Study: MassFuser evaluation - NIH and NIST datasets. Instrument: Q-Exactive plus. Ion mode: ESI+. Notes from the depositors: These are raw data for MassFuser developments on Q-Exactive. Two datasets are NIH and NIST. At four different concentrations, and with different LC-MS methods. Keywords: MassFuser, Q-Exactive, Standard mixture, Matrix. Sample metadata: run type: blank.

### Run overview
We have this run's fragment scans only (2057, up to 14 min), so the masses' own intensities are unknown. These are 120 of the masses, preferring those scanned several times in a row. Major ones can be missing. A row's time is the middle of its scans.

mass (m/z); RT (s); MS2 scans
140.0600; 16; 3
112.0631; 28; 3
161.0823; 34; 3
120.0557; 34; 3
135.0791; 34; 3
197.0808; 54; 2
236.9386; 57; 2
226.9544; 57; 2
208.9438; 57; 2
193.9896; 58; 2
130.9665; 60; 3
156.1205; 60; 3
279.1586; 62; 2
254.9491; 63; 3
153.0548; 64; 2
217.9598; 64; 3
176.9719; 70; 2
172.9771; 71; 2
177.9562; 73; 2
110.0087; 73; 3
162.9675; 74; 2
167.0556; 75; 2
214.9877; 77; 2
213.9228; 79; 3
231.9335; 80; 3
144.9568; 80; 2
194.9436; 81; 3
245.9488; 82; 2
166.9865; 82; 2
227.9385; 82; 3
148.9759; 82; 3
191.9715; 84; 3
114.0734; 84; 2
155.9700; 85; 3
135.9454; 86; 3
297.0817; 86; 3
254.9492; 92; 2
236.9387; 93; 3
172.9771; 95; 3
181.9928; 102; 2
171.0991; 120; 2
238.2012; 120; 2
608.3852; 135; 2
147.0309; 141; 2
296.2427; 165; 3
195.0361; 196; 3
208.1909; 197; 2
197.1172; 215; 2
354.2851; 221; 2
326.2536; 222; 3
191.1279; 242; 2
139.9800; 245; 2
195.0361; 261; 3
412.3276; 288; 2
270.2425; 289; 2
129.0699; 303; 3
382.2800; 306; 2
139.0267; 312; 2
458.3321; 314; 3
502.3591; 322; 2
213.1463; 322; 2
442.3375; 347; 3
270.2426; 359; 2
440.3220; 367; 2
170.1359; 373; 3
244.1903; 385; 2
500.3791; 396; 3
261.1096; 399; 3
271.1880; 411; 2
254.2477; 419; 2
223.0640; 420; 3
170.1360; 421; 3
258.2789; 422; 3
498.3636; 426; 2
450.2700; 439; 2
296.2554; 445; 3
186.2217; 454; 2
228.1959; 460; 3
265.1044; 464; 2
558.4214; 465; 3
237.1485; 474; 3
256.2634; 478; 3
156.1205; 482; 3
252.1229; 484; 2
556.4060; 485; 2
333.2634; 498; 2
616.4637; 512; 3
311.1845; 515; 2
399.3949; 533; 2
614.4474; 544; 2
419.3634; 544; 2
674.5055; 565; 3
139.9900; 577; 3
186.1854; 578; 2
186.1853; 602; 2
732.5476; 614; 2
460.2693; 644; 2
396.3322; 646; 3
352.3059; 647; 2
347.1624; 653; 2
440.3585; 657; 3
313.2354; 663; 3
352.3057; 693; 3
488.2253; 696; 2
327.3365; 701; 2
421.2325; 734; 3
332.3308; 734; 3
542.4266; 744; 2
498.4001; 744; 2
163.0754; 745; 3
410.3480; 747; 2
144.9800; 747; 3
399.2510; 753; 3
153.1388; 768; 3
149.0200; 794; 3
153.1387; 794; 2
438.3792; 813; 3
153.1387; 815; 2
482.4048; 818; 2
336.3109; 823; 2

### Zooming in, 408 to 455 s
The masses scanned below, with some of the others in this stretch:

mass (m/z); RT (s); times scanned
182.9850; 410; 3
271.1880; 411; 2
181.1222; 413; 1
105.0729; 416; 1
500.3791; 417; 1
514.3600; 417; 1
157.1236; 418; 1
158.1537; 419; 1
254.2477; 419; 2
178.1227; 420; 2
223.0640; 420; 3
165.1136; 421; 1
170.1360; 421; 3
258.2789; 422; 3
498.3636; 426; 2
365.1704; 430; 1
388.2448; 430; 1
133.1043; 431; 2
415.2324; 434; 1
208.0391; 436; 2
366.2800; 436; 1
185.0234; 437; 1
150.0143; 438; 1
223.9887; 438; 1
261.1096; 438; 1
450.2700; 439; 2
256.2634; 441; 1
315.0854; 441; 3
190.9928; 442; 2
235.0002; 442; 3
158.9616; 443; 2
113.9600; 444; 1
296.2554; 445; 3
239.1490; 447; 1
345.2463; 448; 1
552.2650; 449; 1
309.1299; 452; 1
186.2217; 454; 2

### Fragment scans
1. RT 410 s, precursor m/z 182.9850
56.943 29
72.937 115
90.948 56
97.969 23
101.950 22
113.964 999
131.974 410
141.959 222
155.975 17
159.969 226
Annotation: Likely inorganic or metal-containing ion.

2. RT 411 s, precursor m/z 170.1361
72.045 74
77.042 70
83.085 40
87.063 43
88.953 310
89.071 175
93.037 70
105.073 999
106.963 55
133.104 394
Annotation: Unknown.

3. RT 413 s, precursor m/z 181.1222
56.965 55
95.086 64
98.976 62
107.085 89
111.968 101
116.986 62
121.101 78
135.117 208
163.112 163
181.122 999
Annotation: [M+H]+ of C11H16O2; best candidate, uncertain: Dihydroactinidiolide, CC1(C)CCCC2(C)OC(=O)C=C12.
Annotated peaks: 95.086 C7H11+ (C4H6O2 lost); 107.085 C8H11+ (C3H6O2 lost); 121.101 C9H13+ (C2H4O2 lost); 135.117 C10H15+ (CH2O2 lost); 163.112 C11H15O+ (H2O lost); 181.122 C11H17O2+ (precursor)
Chance of each structure for C11H16O2 [M+H]+: Dihydroactinidiolide, CC1(C)CCCC2(C)OC(=O)C=C12 (58%); 5-(but-3-en-1-yl)-3-propylfuran-2(5H)-one, C=CCCC1C=C(CCC)C(=O)O1 (8%); 7E,10-undecadien-4-olide, C=CCC=CCCC1CCC(=O)O1 (7%); something else (27%)

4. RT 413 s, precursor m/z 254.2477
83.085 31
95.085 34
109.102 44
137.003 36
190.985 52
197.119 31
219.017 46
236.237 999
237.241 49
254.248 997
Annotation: Ion C16H32NO+, likely [M+H]+ of C16H31NO; structure open.
Annotated peaks: 109.102 C8H13+ (C8H19NO lost); 236.237 C16H30N+ (H2O lost); 254.248 C16H32NO+ (precursor)

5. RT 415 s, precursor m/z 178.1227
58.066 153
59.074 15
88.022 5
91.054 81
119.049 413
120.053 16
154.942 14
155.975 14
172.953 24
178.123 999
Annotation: Ion formula C11H16NO+; adduct and structure open.
Annotated peaks: 58.066 C3H8N+ (C8H8O lost); 91.054 C7H7+ (C4H9NO lost); 119.049 C8H7O+ (C3H9N lost); 178.123 C11H16NO+ (precursor)
Chance of each structure for C11H16NO [M]+: (3-formylphenyl)methyl-trimethylazanium, C[N+](C)(C)Cc1cccc(C=O)c1 (34%); (2-formylphenyl)methyl-trimethylazanium, C[N+](C)(C)Cc1ccccc1C=O (27%); trimethyl(phenacyl)azanium, C[N+](C)(C)CC(=O)c1ccccc1 (16%); (4-formylphenyl)methyl-trimethylazanium, C[N+](C)(C)Cc1ccc(C=O)cc1 (4%); something else (19%)

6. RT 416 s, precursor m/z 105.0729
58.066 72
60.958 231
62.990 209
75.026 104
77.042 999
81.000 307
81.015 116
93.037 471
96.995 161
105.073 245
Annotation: Best ion formula, uncertain: C5H13S+. May be an in-source fragment. Some main peaks are unassigned, so the spectrum may be mixed.

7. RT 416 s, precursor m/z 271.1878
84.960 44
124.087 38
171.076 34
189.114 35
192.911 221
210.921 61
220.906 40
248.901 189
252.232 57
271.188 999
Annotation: Unknown.

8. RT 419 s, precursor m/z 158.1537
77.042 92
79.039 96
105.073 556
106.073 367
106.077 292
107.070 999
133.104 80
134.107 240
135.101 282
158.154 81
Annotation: Best ion formula, uncertain: C9H20NO+. Some main peaks are unassigned, so the spectrum may be mixed.

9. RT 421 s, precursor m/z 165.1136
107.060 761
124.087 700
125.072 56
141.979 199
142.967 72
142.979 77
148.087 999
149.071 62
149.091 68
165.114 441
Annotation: Ion formula C8H13N4+; adduct and structure open.
Annotated peaks: 107.060 C6H7N2+ (C2H6N2 lost); 124.087 C6H10N3+ (C2H3N lost); 148.087 C8H10N3+ (NH3 lost); 165.114 C8H13N4+ (precursor)

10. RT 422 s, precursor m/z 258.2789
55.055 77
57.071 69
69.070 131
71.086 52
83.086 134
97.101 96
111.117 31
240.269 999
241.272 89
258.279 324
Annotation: Ion C16H36NO+, likely [M+H]+ of C16H35NO; structure open.
Annotated peaks: 55.055 C4H7+; 57.071 C4H9+; 69.070 C5H9+; 71.086 C5H11+ (C11H25NO lost); 83.086 C6H11+; 97.101 C7H13+; 240.269 C16H34N+ (H2O lost); 258.279 C16H36NO+ (precursor)
Chance of each structure for C16H35NO [M+H]+: 1-aminohexadecan-2-ol, CCCCCCCCCCCCCCC(O)CN (22%); CCCCCCCCCCCCC(O)CCCN (in silico) (3%); something else (75%)

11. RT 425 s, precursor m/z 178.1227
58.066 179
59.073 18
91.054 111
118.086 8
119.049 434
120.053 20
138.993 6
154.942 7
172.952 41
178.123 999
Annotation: Ion formula C11H16NO+; adduct and structure open.
Annotated peaks: 58.066 C3H8N+ (C8H8O lost); 91.054 C7H7+ (C4H9NO lost); 119.049 C8H7O+ (C3H9N lost); 178.123 C11H16NO+ (precursor)
Chance of each structure for C11H16NO [M]+: (3-formylphenyl)methyl-trimethylazanium, C[N+](C)(C)Cc1cccc(C=O)c1 (34%); (2-formylphenyl)methyl-trimethylazanium, C[N+](C)(C)Cc1ccccc1C=O (27%); trimethyl(phenacyl)azanium, C[N+](C)(C)CC(=O)c1ccccc1 (16%); (4-formylphenyl)methyl-trimethylazanium, C[N+](C)(C)Cc1ccc(C=O)cc1 (4%); something else (19%)

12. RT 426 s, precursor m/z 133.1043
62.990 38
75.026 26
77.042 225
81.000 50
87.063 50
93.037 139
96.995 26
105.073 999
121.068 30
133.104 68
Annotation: Ion C7H17S+, likely [M+H]+ of C7H16S; structure open.
Annotated peaks: 77.042 C3H9S+ (C4H8 lost); 105.073 C5H13S+ (C2H4 lost); 133.104 C7H17S+ (precursor)
Chance of each structure for C7H16S [M+H]+: Heptane-1-thiol, CCCCCCCS (26%); something else (74%)

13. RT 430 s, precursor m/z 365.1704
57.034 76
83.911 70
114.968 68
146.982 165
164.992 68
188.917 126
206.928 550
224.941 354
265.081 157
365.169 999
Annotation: Best ion formula, uncertain: C14H31NaO7P+. This spectrum alone may not be enough to confirm it.

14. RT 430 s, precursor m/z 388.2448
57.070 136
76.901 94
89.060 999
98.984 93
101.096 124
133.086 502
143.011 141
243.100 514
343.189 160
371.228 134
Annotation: Best ion formula, uncertain: C18H34N3O6+. This spectrum alone may not be enough to confirm it.
Annotated peaks: 57.070 C4H9+; 89.060 C4H9O2+; 101.096 C6H13O+; 133.086 C6H13O3+

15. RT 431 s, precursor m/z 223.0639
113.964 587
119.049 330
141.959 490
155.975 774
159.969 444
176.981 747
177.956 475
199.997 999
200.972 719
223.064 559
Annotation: Unassigned.

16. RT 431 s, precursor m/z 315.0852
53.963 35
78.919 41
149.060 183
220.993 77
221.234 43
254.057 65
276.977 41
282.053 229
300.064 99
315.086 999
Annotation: Best ion formula, uncertain: C17H15O6+.
Annotated peaks: 149.060 C9H9O2+ (C8H6O4 lost); 254.057 C15H10O4+•; 282.053 C16H10O5+•; 300.064 C16H12O6+•; 315.086 C17H15O6+ (precursor)
Chance of each structure: 3',4',5-Trihydroxy-3,7-dimethoxyflavone, COc1cc(O)c2c(c1)OC(c1ccc(O)c(O)c1)C(OC)C2=O as [M+H-H2O]+ (20%); COc1ccc2c(c1OC)C(=O)c1cc(O)c(C)c(O)c1C2=O as [M+H]+ (3%); something else (77%)

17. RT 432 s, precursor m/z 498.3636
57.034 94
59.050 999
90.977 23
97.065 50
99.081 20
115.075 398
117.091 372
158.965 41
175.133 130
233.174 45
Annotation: Ion C24H52NO9+, likely [M+NH4]+ of C24H48O9; structure open.
Annotated peaks: 57.034 C3H5O+; 59.050 C3H7O+; 97.065 C6H9O+; 115.075 C6H11O2+; 117.091 C6H13O2+; 175.133 C9H19O3+; 233.174 C12H25O4+

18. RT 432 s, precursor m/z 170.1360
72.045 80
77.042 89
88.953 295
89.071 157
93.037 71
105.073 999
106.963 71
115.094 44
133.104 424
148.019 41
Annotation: Not annotated.

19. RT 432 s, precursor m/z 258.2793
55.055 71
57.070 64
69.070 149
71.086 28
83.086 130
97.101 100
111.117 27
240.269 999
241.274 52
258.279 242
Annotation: Ion C16H36NO+, likely [M+H]+ of C16H35NO; structure open.
Annotated peaks: 55.055 C4H7+; 57.070 C4H9+; 69.070 C5H9+; 83.086 C6H11+; 97.101 C7H13+; 240.269 C16H34N+ (H2O lost); 258.279 C16H36NO+ (precursor)
Chance of each structure for C16H35NO [M+H]+: 1-aminohexadecan-2-ol, CCCCCCCCCCCCCCC(O)CN (22%); CCCCCCCCCCCCC(O)CCCN (in silico) (3%); something else (75%)

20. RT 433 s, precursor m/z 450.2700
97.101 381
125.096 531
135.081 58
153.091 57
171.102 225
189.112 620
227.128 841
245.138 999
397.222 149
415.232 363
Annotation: Best ion formula, uncertain: C21H40NO9+.
Annotated peaks: 97.101 C7H13+; 125.096 C8H13O+; 135.081 C9H11O+; 153.091 C9H13O2+; 171.102 C9H15O3+; 189.112 C9H17O4+; 227.128 C12H19O4+; 245.138 C12H21O5+; 397.222 C21H33O7+ (2 H2O + NH3 lost); 415.232 C21H35O8+ (H2O + NH3 lost)

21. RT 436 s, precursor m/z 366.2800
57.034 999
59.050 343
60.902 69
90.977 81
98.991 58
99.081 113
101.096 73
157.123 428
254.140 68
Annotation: Unknown.

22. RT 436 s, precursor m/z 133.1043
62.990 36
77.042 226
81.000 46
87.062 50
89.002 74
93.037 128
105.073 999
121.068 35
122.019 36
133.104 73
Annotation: Ion C7H17S+, likely [M+H]+ of C7H16S; structure open. Class: Thiols.
Annotated peaks: 77.042 C3H9S+ (C4H8 lost); 105.073 C5H13S+ (C2H4 lost); 133.104 C7H17S+ (precursor)
Chance of each structure for C7H16S [M+H]+: Heptane-1-thiol, CCCCCCCS (26%); something else (74%)

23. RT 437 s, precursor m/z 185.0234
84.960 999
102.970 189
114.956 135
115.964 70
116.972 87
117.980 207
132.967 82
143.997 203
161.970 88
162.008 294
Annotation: Likely inorganic or metal-containing ion.

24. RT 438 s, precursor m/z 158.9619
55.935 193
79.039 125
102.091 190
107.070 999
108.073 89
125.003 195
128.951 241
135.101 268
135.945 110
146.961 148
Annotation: Likely salt cluster ion. This scan alone may not settle the call.

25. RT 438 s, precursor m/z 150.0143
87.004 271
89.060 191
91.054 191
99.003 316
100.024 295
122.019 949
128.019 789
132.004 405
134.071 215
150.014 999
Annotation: Mass differences fit H2O to 132.004, CO to 122.019.

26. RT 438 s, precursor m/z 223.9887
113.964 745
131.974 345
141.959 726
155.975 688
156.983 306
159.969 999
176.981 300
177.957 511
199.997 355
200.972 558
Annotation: Likely inorganic or metal-containing ion.

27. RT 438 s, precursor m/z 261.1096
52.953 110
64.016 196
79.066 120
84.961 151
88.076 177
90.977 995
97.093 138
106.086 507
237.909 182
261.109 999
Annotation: Best ion formula, uncertain: C13H18NaO4+. This spectrum alone may not be enough to confirm it.

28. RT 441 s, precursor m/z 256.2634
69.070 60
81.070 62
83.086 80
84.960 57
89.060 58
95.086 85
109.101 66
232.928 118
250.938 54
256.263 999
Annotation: Best ion formula, uncertain: C16H34NO+.

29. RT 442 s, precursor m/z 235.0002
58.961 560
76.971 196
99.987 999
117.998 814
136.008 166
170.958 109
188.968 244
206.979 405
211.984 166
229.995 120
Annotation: Likely inorganic or metal-containing ion.

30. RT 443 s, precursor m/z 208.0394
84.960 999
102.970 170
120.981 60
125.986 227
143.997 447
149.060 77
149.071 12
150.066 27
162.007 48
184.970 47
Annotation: Likely calcium adduct ion: CaC7H10N3O2+.

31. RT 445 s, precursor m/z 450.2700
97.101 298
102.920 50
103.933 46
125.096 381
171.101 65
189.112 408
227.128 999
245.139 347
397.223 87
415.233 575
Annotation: Best ion formula, uncertain: C21H40NO9+.
Annotated peaks: 97.101 C7H13+; 125.096 C8H13O+; 171.101 C9H15O3+; 189.112 C9H17O4+; 227.128 C12H19O4+; 245.139 C12H21O5+; 397.223 C21H33O7+ (2 H2O + NH3 lost); 415.233 C21H35O8+ (H2O + NH3 lost)

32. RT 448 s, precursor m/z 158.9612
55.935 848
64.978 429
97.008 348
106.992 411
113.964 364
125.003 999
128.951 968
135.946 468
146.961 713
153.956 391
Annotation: Likely inorganic or metal-containing ion.

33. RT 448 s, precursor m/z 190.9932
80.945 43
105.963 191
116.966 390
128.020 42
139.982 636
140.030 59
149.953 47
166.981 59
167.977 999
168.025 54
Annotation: Likely inorganic or metal-containing ion.

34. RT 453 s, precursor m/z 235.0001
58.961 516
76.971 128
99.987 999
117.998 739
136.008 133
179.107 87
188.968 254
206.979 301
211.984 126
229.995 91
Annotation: Likely inorganic or metal-containing ion.

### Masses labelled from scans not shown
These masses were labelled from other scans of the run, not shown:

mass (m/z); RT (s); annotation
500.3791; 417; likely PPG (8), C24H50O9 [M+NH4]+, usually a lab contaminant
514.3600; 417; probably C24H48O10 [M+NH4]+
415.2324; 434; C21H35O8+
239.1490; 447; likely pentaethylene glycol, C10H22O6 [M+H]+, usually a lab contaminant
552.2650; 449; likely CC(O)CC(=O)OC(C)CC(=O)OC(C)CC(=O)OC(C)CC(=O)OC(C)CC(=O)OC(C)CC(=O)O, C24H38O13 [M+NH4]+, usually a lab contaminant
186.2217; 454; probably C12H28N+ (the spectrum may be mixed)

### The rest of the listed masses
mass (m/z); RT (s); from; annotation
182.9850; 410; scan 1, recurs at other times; probably an inorganic or metal-containing ion (perhaps background, or a peak's tail)
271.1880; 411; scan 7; unknown
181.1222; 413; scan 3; tentatively Dihydroactinidiolide, C11H16O2 [M+H]+
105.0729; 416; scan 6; tentatively C5H13S+ (the spectrum may be mixed)
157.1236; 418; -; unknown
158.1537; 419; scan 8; tentatively C9H20NO+ (the spectrum may be mixed)
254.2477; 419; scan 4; probably C16H31NO [M+H]+
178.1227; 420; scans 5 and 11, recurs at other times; C11H16NO+ (perhaps background, or a peak's tail)
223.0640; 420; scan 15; unknown
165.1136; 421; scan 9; C8H13N4+
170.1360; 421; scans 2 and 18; unknown
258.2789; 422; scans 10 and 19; probably C16H35NO [M+H]+
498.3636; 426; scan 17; probably C24H48O9 [M+NH4]+
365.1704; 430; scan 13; tentatively C14H31NaO7P+
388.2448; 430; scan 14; tentatively C18H34N3O6+
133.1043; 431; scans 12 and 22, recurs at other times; probably C7H16S [M+H]+ (perhaps background, or a peak's tail)
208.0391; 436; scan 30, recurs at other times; probably a calcium adduct ion (perhaps background, or a peak's tail)
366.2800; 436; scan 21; unknown
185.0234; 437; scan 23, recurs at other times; probably an inorganic or metal-containing ion (perhaps background, or a peak's tail)
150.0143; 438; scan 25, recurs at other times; unknown (perhaps background, or a peak's tail)
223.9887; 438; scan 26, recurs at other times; probably an inorganic or metal-containing ion (perhaps background, or a peak's tail)
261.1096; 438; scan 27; tentatively C13H18NaO4+
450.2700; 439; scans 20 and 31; tentatively C21H40NO9+
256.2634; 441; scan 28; tentatively C16H34NO+
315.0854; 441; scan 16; tentatively C17H15O6+
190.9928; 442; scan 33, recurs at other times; probably an inorganic or metal-containing ion (perhaps background, or a peak's tail)
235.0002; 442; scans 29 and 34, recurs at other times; probably an inorganic or metal-containing ion (perhaps background, or a peak's tail)
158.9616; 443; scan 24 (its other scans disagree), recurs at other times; probably a salt cluster ion (perhaps background, or a peak's tail)
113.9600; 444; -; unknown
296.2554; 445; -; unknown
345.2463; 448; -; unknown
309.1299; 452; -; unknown